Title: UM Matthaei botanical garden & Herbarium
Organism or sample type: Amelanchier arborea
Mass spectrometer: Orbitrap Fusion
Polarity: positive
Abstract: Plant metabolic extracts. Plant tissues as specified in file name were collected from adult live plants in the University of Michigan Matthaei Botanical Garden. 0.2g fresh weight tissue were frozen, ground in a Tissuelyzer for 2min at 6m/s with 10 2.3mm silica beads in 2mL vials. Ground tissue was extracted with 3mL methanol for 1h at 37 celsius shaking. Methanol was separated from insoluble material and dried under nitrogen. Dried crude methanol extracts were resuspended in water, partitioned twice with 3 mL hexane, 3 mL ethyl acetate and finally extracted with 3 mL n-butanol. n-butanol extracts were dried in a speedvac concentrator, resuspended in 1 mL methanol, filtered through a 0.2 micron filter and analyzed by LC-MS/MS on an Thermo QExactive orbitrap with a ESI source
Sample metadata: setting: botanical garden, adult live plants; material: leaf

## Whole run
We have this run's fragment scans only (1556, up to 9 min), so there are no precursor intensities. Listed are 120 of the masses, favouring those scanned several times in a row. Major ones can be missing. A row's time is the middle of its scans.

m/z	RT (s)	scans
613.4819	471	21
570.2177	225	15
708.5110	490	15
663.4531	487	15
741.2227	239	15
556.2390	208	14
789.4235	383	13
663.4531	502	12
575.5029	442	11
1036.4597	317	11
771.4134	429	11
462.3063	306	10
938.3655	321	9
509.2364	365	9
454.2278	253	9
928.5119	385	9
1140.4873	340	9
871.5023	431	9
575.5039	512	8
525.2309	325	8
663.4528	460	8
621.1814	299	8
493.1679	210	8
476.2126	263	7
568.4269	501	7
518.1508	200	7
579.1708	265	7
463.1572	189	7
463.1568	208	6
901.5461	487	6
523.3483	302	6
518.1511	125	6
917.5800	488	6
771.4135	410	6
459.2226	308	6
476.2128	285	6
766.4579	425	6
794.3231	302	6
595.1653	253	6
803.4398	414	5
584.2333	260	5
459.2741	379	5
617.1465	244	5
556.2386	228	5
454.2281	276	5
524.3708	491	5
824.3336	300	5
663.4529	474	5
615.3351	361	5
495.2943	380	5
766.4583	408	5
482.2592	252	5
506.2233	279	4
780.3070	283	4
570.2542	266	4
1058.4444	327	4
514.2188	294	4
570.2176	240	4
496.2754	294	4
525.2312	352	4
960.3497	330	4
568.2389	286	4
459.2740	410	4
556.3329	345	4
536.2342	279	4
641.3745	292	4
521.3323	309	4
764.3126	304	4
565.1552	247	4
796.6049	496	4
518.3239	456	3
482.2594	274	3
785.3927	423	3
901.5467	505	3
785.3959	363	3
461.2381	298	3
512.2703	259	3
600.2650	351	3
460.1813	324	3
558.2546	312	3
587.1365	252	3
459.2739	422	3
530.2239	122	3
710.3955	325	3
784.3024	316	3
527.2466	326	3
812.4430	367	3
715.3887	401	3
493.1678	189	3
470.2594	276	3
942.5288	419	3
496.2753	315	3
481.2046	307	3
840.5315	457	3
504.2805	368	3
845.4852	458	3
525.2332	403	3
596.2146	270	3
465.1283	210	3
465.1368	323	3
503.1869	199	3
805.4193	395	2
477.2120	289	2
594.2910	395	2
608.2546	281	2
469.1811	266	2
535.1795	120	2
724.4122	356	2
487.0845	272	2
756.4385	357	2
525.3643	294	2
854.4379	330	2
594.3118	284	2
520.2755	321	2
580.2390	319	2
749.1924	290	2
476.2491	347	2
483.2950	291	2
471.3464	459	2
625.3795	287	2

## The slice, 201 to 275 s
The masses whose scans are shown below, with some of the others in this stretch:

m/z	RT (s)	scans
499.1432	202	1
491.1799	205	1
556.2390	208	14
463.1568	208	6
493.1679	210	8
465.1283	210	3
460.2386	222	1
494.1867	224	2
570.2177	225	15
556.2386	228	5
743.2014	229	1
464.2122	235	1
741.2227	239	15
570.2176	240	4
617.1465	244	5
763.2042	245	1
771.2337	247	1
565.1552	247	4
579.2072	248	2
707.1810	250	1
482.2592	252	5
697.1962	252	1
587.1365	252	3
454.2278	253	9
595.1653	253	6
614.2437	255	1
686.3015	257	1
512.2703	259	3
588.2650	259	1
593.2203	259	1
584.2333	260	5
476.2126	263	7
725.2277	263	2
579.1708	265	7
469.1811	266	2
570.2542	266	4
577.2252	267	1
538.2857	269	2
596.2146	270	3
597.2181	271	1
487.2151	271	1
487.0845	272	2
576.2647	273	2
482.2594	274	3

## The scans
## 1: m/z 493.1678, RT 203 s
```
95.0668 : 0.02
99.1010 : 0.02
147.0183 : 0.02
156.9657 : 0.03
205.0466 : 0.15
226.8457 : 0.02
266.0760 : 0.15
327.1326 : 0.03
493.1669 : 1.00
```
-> Likely formula C22H30O11 ([M+Na]+, ion C22H30NaO11+). A better scan would help confirm this. Estimated probability 0.91.
Peaks:
  205.0466 C9H10NaO4+
  266.0760 C11H15NaO6+•
  493.1669 precursor
Possible structures for C22H30O11 [M+Na]+ (probability):
  0.16 COc1cc(C(O)C(CO)Oc2c(OC)cc(C(O)C(O)CO)cc2OC)cc(OC)c1O (in silico)
  0.84 something else

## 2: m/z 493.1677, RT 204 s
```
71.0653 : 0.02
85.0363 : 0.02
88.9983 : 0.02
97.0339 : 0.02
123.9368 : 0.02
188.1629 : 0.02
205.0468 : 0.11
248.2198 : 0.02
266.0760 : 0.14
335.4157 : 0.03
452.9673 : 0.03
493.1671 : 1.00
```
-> Likely formula C22H30O11 ([M+Na]+, ion C22H30NaO11+). A better scan would help confirm this. Estimated probability 0.90.
Peaks:
  205.0468 C9H10NaO4+
  266.0760 C11H15NaO6+•
  493.1671 precursor
Possible structures for C22H30O11 [M+Na]+ (probability):
  0.15 COc1cc(C(O)C(CO)Oc2c(OC)cc(C(O)C(O)CO)cc2OC)cc(OC)c1O (in silico)
  0.85 something else

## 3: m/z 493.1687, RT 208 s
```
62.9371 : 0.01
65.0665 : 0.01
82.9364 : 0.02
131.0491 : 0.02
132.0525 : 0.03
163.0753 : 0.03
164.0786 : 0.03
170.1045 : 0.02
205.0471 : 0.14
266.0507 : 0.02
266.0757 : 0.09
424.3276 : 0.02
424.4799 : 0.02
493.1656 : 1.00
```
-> Likely formula C22H30O11 ([M+Na]+, ion C22H30NaO11+). A better scan would help confirm this. Estimated probability 0.91.
Peaks:
  131.0491 C9H7O+
  163.0753 C10H11O2+
  205.0471 C9H10NaO4+
  266.0757 C11H15NaO6+•
  493.1656 precursor
Possible structures for C22H30O11 [M+Na]+ (probability):
  0.16 COc1cc(C(O)C(CO)Oc2c(OC)cc(C(O)C(O)CO)cc2OC)cc(OC)c1O (in silico)
  0.84 something else

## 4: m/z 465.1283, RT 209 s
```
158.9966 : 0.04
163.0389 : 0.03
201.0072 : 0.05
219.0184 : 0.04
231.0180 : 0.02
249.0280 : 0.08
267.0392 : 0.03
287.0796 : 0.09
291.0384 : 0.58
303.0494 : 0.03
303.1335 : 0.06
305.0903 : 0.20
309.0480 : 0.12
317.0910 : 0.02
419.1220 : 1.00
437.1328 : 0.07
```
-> Reads as metal adduct ion. Estimated probability 0.65.

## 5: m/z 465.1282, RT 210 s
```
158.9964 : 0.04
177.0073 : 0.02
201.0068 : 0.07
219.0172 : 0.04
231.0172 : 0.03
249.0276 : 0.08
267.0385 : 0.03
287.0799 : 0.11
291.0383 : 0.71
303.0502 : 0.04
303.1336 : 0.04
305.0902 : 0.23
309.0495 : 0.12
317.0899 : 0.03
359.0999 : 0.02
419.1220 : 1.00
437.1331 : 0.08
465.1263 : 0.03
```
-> Reads as metal adduct ion. Estimated probability 0.65.

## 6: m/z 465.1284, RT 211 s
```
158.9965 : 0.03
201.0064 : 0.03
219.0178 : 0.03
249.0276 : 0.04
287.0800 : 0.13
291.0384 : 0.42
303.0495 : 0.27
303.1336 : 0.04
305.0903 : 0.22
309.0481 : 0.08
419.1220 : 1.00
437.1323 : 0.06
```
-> Reads as metal adduct ion. Estimated probability 0.65.

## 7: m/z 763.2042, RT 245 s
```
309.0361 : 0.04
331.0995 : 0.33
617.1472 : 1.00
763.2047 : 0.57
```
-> Tentatively CC1OC(Oc2c(-c3ccc(O)cc3)oc3cc(OC4OC(CO)C(O)C(O)C4OC4OC(C)C(O)C(O)C4O)cc(O)c3c2=O)C(O)C(O)C1O or a related isomer (C33H40O19, [M+Na]+). Estimated probability 0.52.
Peaks:
  309.0361 C15H10NaO6+
  331.0995 C12H20NaO9+
  617.1472 C27H30NaO15+ (loss of C6H10O4)
  763.2047 precursor
Possible structures for C33H40O19 [M+Na]+ (probability):
  0.32 CC1OC(Oc2c(-c3ccc(O)cc3)oc3cc(OC4OC(CO)C(O)C(O)C4OC4OC(C)C(O)C(O)C4O)cc(O)c3c2=O)C(O)C(O)C1O
  0.23 Kaempferol-3-Glucoside-2''-Rhamnoside-7-Rhamnoside, CC1OC(Oc2cc(O)c3c(=O)c(OC4OC(CO)C(O)C(O)C4OC4OC(C)C(O)C(O)C4O)c(-c4ccc(O)cc4)oc3c2)C(O)C(O)C1O
  0.19 Kaempferol-3-O-robinoside-7-O-rhamnoside, CC1OC(OCC2OC(Oc3c(-c4ccc(O)cc4)oc4cc(OC5OC(C)C(O)C(O)C5O)cc(O)c4c3=O)C(O)C(O)C2O)C(O)C(O)C1O
  0.26 something else

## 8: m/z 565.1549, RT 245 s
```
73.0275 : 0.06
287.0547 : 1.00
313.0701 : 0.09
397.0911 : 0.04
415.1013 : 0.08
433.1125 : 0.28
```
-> Tentatively Kaempferol 3-xylosyl-(1->2)-rhamnoside, CC1OC(Oc2c(-c3ccc(O)cc3)oc3cc(O)cc(O)c3c2=O)C(OC2OCC(O)C(O)C2O)C(O)C1O or a related isomer (C26H28O14, [M+H]+). Estimated probability 0.51. Likely class: Flavonoids.
Peaks:
  73.0275 C3H5O2+
  287.0547 C15H11O6+
  313.0701 C17H13O6+
  415.1013 C21H19O9+ (loss of C5H10O5)
  433.1125 C21H21O10+ (loss of C5H8O4)

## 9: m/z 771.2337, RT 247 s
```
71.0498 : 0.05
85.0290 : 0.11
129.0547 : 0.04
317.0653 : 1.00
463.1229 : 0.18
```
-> Tentatively COc1cc(-c2oc3cc(OC4OC(COC5OC(C)C(O)C(O)C5O)C(O)C(O)C4O)cc(O)c3c(=O)c2OC2OC(C)C(O)C(O)C2O)ccc1O or a related isomer (C34H42O20, [M+H]+). Estimated probability 0.52. Likely class: Flavonoids.
Peaks:
  71.0498 C4H7O+
  85.0290 C4H5O2+
  317.0653 C16H13O7+
  463.1229 C22H23O11+

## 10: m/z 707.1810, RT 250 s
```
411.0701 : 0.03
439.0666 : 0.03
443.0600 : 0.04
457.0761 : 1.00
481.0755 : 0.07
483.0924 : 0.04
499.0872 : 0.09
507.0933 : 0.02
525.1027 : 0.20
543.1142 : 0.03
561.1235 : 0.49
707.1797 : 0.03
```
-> Likely formula C32H34O18 ([M+H]+, ion C32H35O18+). A better scan would help confirm this. Estimated probability 0.86.
Peaks:
  443.0600 C21H15O11+
  457.0761 C22H17O11+
  481.0755 C24H17O11+
  483.0924 C24H19O11+
  499.0872 C24H19O12+
  525.1027 C26H21O12+ (loss of C6H14O6)
  561.1235 C26H25O14+ (loss of C6H10O4)
  707.1797 precursor
Possible structures for C32H34O18 [M+H]+ (probability):
  0.06 O=C(C=Cc1ccc(O)c2c1C(C(=O)OC1CC(O)(C(=O)O)CC(O)C1O)C(c1ccc(O)c(O)c1)O2)OC1CC(O)(C(=O)O)CC(O)C1O
  0.04 O=C(C=Cc1cc(O)c2c(c1)C(c1ccc(O)c(O)c1)C(C(=O)OC1CC(O)(C(=O)O)CC(O)C1O)O2)OC1CC(O)(C(=O)O)CC(O)C1O
  0.04 O=C(C=Cc1cc(O)c2c(c1)C(C(=O)OC1CC(O)(C(=O)O)CC(O)C1O)C(c1ccc(O)c(O)c1)O2)OC1CC(O)(C(=O)O)CC(O)C1O
  0.86 something else

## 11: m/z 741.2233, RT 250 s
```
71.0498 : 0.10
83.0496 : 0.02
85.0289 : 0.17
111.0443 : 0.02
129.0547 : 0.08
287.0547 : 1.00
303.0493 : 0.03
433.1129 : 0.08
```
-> Likely formula C33H40O19 ([M+H]+, ion C33H41O19+). Estimated probability 1.00.
Peaks:
  71.0498 C4H7O+
  85.0289 C4H5O2+
  129.0547 C6H9O3+
  287.0547 C15H11O6+
  433.1129 C21H21O10+
Possible structures for C33H40O19 [M+H]+ (probability):
  0.16 Kaempferol-3-Glucoside-2''-Rhamnoside-7-Rhamnoside, CC1OC(Oc2cc(O)c3c(=O)c(OC4OC(CO)C(O)C(O)C4OC4OC(C)C(O)C(O)C4O)c(-c4ccc(O)cc4)oc3c2)C(O)C(O)C1O
  0.10 CC1OC(Oc2cc(O)c3c(=O)c(OC4OC(C)C(O)C(O)C4OC4OC(CO)C(O)C(O)C4O)c(-c4ccc(O)cc4)oc3c2)C(O)C(O)C1O
  0.09 CC1OC(Oc2c(-c3ccc(O)cc3)oc3cc(OC4OC(CO)C(O)C(O)C4OC4OC(C)C(O)C(O)C4O)cc(O)c3c2=O)C(O)C(O)C1O
  0.08 CC1OC(Oc2cc(O)c3c(=O)c(OC4OC(C)C(OC5OC(CO)C(O)C(O)C5O)C(O)C4O)c(-c4ccc(O)cc4)oc3c2)C(O)C(O)C1O
  0.57 something else

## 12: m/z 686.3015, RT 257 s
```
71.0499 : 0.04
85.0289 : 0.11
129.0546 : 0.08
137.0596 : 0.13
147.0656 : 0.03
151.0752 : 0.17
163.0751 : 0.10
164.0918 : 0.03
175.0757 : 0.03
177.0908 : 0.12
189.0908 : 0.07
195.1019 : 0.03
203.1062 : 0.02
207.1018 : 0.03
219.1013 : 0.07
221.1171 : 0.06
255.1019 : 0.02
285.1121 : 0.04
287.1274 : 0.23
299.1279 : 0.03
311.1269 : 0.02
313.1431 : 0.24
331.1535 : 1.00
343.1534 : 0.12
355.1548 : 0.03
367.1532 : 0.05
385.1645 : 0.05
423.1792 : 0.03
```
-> Likely formula C32H44O15 ([M+NH4]+, ion C32H48NO15+). Estimated probability 1.00.
Peaks:
  71.0499 C4H7O+
  85.0289 C4H5O2+
  129.0546 C6H9O3+
  137.0596 C8H9O2+
  151.0752 C9H11O2+
  163.0751 C10H11O2+
  177.0908 C11H13O2+
  189.0908 C12H13O2+
  219.1013 C13H15O3+
  221.1171 C13H17O3+
  285.1121 C17H17O4+
  287.1274 C17H19O4+
  313.1431 C19H21O4+
  331.1535 C19H23O5+
  343.1534 C20H23O5+
  367.1532 C22H23O5+
  385.1645 C22H25O6+
Possible structures for C32H44O15 [M+NH4]+ (probability):
  0.11 COc1cc(C2Oc3c(OC)cc(CCCO)cc3C2COC2OC(COC3OC(C)C(O)C(O)C3O)C(O)C(O)C2O)ccc1O
  0.05 COc1cc(C2Oc3c(OC)cc(CCCOC4OC(CO)C(O)C(O)C4O)cc3C2COC2OC(C)C(O)C(O)C2O)ccc1O
  0.05 COc1cc(C2Oc3c(OC)cc(CCCO)cc3C2COC2OC(CO)C(O)C(O)C2O)ccc1OC1OC(C)C(O)C(O)C1O (in silico)
  0.79 something else

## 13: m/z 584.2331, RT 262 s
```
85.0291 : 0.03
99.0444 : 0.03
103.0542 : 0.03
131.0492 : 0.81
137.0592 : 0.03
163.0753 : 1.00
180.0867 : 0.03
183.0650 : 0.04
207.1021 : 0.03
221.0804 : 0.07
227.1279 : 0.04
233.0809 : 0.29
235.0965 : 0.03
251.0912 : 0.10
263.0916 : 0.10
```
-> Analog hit: 8-Hydroxypinoresinol 4'-glucoside | COc1cc(C2OCC3C(c4ccc(OC5OC(CO)C(O)C(O)C5O)c(OC)c4)OCC23O)ccc1O | [M+NH4]+ | delta +30.0106 | +CH2O. Ion C27H38NO13+, neutral C27H34O13.
Peaks:
  85.0291 C4H5O2+
  103.0542 C8H7+
  131.0492 C9H7O+
  137.0592 C8H9O2+
  163.0753 C10H11O2+
  180.0867 C6H14NO5+
  183.0650 C9H11O4+
  221.0804 C12H13O4+
  233.0809 C13H13O4+
  235.0965 C13H15O4+
  251.0912 C13H15O5+
  263.0916 C14H15O5+

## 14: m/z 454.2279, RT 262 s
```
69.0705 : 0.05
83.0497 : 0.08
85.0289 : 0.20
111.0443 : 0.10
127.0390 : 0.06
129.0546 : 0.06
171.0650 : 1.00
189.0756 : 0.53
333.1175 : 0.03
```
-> Likely formula C19H32O11 ([M+NH4]+, ion C19H36NO11+). Estimated probability 0.96.
Peaks:
  69.0705 C5H9+
  83.0497 C5H7O+
  85.0289 C4H5O2+
  111.0443 C6H7O2+
  127.0390 C6H7O3+
  129.0546 C6H9O3+
  171.0650 C8H11O4+
  189.0756 C8H13O5+

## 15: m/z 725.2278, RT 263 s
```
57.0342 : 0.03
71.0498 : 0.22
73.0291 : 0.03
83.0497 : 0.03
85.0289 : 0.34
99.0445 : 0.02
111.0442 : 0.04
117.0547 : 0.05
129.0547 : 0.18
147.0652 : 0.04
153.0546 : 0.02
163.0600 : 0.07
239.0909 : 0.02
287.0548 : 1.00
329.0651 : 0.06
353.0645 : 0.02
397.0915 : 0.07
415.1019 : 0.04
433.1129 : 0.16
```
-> Likely formula C33H40O18 ([M+H]+, ion C33H41O18+). Estimated probability 0.99.
Peaks:
  71.0498 C4H7O+
  85.0289 C4H5O2+
  117.0547 C5H9O3+
  129.0547 C6H9O3+
  147.0652 C6H11O4+
  163.0600 C6H11O5+
  287.0548 C15H11O6+
  329.0651 C17H13O7+
  397.0915 C21H17O8+
  415.1019 C21H19O9+
  433.1129 C21H21O10+
Possible structures for C33H40O18 [M+H]+ (probability):
  0.05 Kaempferol-3-Rhamnoside-4''-Rhamnoside-7-Rhamnoside, CC1OC(Oc2cc(O)c3c(=O)c(OC4OC(C)C(OC5OC(C)C(O)C(O)C5O)C(O)C4O)c(-c4ccc(O)cc4)oc3c2)C(O)C(O)C1O
  0.05 CC1OC(OC2C(C)OC(Oc3c(-c4ccc(O)cc4)oc4cc(O)cc(O)c4c3=O)C(OC3OC(C)C(O)C(O)C3O)C2O)C(O)C(O)C1O (in silico)
  0.04 CC1OC(Oc2cc(O)c3c(=O)c(OC4OC(C)C(O)C(O)C4OC4OC(C)C(O)C(O)C4O)c(-c4ccc(O)cc4)oc3c2)C(O)C(O)C1O
  0.86 something else

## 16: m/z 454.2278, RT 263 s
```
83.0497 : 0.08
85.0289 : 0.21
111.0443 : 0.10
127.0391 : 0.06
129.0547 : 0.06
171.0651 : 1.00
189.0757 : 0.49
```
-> Likely formula C19H32O11 ([M+NH4]+, ion C19H36NO11+). Estimated probability 0.96.
Peaks:
  83.0497 C5H7O+
  85.0289 C4H5O2+
  111.0443 C6H7O2+
  127.0391 C6H7O3+
  129.0547 C6H9O3+
  171.0651 C8H11O4+
  189.0757 C8H13O5+

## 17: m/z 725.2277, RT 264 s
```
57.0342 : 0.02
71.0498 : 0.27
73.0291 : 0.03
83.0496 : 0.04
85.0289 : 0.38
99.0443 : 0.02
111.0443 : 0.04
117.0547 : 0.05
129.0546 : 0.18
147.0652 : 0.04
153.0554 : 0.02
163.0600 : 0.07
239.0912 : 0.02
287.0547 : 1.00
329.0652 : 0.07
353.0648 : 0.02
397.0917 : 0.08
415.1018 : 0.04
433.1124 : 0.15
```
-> Likely formula C33H40O18 ([M+H]+, ion C33H41O18+). Estimated probability 0.99. Likely class: Flavonoids.
Peaks:
  71.0498 C4H7O+
  83.0496 C5H7O+
  85.0289 C4H5O2+
  117.0547 C5H9O3+
  129.0546 C6H9O3+
  147.0652 C6H11O4+
  163.0600 C6H11O5+
  287.0547 C15H11O6+
  329.0652 C17H13O7+
  397.0917 C21H17O8+
  415.1018 C21H19O9+
  433.1124 C21H21O10+
Possible structures for C33H40O18 [M+H]+ (probability):
  0.05 Kaempferol-3-Rhamnoside-4''-Rhamnoside-7-Rhamnoside, CC1OC(Oc2cc(O)c3c(=O)c(OC4OC(C)C(OC5OC(C)C(O)C(O)C5O)C(O)C4O)c(-c4ccc(O)cc4)oc3c2)C(O)C(O)C1O
  0.05 CC1OC(OC2C(C)OC(Oc3c(-c4ccc(O)cc4)oc4cc(O)cc(O)c4c3=O)C(OC3OC(C)C(O)C(O)C3O)C2O)C(O)C(O)C1O (in silico)
  0.04 CC1OC(Oc2cc(O)c3c(=O)c(OC4OC(C)C(O)C(O)C4OC4OC(C)C(O)C(O)C4O)c(-c4ccc(O)cc4)oc3c2)C(O)C(O)C1O
  0.86 something else

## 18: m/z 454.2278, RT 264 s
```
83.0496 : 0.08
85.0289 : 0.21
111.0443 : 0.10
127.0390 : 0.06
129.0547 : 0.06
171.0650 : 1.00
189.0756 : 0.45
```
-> Likely formula C19H32O11 ([M+NH4]+, ion C19H36NO11+). Estimated probability 0.96.
Peaks:
  83.0496 C5H7O+
  85.0289 C4H5O2+
  111.0443 C6H7O2+
  127.0390 C6H7O3+
  129.0547 C6H9O3+
  171.0650 C8H11O4+
  189.0756 C8H13O5+

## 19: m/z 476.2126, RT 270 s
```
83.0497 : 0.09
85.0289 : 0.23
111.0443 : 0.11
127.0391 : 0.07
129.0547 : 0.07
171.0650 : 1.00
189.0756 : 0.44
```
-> Likely formula C21H30O11 ([M+NH4]+, ion C21H34NO11+). Estimated probability 0.99.
Peaks:
  83.0497 C5H7O+
  85.0289 C4H5O2+
  111.0443 C6H7O2+
  127.0391 C6H7O3+
  129.0547 C6H9O3+
  171.0650 C8H11O4+
  189.0756 C8H13O5+

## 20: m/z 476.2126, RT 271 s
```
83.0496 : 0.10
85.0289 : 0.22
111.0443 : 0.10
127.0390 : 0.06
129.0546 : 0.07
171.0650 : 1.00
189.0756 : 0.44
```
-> Likely formula C21H30O11 ([M+NH4]+, ion C21H34NO11+). Estimated probability 0.99.
Peaks:
  83.0496 C5H7O+
  85.0289 C4H5O2+
  111.0443 C6H7O2+
  127.0390 C6H7O3+
  129.0546 C6H9O3+
  171.0650 C8H11O4+
  189.0756 C8H13O5+

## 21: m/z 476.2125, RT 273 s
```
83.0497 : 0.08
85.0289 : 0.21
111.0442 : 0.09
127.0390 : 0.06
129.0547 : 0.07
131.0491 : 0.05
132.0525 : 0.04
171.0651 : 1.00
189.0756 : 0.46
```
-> Likely formula C21H30O11 ([M+NH4]+, ion C21H34NO11+). Estimated probability 0.99.
Peaks:
  83.0497 C5H7O+
  85.0289 C4H5O2+
  111.0442 C6H7O2+
  127.0390 C6H7O3+
  129.0547 C6H9O3+
  131.0491 C9H7O+
  171.0651 C8H11O4+
  189.0756 C8H13O5+

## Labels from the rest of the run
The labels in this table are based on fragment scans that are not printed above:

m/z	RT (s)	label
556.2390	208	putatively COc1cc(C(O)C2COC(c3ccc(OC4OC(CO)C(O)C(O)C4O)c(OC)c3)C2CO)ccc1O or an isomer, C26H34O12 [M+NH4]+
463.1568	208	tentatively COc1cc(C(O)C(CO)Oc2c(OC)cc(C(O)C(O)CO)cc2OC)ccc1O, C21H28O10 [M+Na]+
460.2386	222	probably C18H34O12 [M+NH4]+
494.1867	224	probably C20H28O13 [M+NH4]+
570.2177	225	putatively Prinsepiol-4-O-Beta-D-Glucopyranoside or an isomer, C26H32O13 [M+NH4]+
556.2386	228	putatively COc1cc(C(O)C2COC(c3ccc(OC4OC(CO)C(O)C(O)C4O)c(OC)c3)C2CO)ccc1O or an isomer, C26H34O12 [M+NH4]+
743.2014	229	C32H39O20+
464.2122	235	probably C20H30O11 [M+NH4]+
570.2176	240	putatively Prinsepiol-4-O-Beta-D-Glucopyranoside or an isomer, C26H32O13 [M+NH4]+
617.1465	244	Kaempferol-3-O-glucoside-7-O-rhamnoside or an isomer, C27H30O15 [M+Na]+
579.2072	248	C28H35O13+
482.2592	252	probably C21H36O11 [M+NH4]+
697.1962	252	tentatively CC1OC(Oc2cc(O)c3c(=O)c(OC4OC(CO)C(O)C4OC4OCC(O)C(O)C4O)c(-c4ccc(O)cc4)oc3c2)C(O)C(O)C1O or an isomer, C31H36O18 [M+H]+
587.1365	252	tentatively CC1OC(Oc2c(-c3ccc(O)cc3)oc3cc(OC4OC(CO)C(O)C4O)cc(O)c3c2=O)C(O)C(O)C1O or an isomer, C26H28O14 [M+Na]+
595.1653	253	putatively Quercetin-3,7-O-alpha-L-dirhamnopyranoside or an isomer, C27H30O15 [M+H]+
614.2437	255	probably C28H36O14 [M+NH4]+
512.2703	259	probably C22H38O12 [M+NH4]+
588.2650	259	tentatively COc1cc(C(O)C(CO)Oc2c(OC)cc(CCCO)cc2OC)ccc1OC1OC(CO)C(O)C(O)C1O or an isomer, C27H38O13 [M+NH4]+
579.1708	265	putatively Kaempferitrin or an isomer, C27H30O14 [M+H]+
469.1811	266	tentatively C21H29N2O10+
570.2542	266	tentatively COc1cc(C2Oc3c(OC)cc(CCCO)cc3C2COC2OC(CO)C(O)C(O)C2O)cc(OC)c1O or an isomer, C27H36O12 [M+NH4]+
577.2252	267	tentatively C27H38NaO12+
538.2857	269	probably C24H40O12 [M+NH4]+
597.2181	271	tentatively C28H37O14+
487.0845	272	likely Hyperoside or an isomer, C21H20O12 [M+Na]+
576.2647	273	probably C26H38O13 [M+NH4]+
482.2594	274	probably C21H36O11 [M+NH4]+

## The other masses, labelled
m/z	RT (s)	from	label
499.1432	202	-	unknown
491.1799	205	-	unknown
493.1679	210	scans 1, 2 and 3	probably C22H30O11 [M+Na]+
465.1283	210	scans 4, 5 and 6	probably a metal adduct ion
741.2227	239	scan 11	probably C33H40O19 [M+H]+
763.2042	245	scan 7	tentatively CC1OC(Oc2c(-c3ccc(O)cc3)oc3cc(OC4OC(CO)C(O)C(O)C4OC4OC(C)C(O)C(O)C4O)cc(O)c3c2=O)C(O)C(O)C1O or an isomer, C33H40O19 [M+Na]+
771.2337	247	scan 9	tentatively COc1cc(-c2oc3cc(OC4OC(COC5OC(C)C(O)C(O)C5O)C(O)C(O)C4O)cc(O)c3c(=O)c2OC2OC(C)C(O)C(O)C2O)ccc1O or an isomer, C34H42O20 [M+H]+
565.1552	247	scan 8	tentatively Kaempferol 3-xylosyl-(1->2)-rhamnoside or an isomer, C26H28O14 [M+H]+
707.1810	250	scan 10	probably C32H34O18 [M+H]+
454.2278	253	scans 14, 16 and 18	probably C19H32O11 [M+NH4]+
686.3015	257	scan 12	probably C32H44O15 [M+NH4]+
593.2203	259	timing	probably [M+Na]+ of the molecule that gives 588.2650 (C27H38O13)
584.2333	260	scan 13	probably C27H34O13 [M+NH4]+
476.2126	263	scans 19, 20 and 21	probably C21H30O11 [M+NH4]+
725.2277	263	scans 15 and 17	probably C33H40O18 [M+H]+
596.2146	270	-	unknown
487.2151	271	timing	probably [M+Na]+ of the molecule that gives 482.2594 (C21H36O11)

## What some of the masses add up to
- At 259 s, 2 masses probably come from one molecule, tentatively COc1cc(C(O)C(CO)Oc2c(OC)cc(CCCO)cc2OC)ccc1OC1OC(CO)C(O)C(O)C1O or an isomer (C27H38O13): 588.2650 [M+NH4]+ and 593.2203 [M+Na]+.
- At 274 s, 2 masses probably come from one molecule, C21H36O11: 482.2594 [M+NH4]+ and 487.2151 [M+Na]+.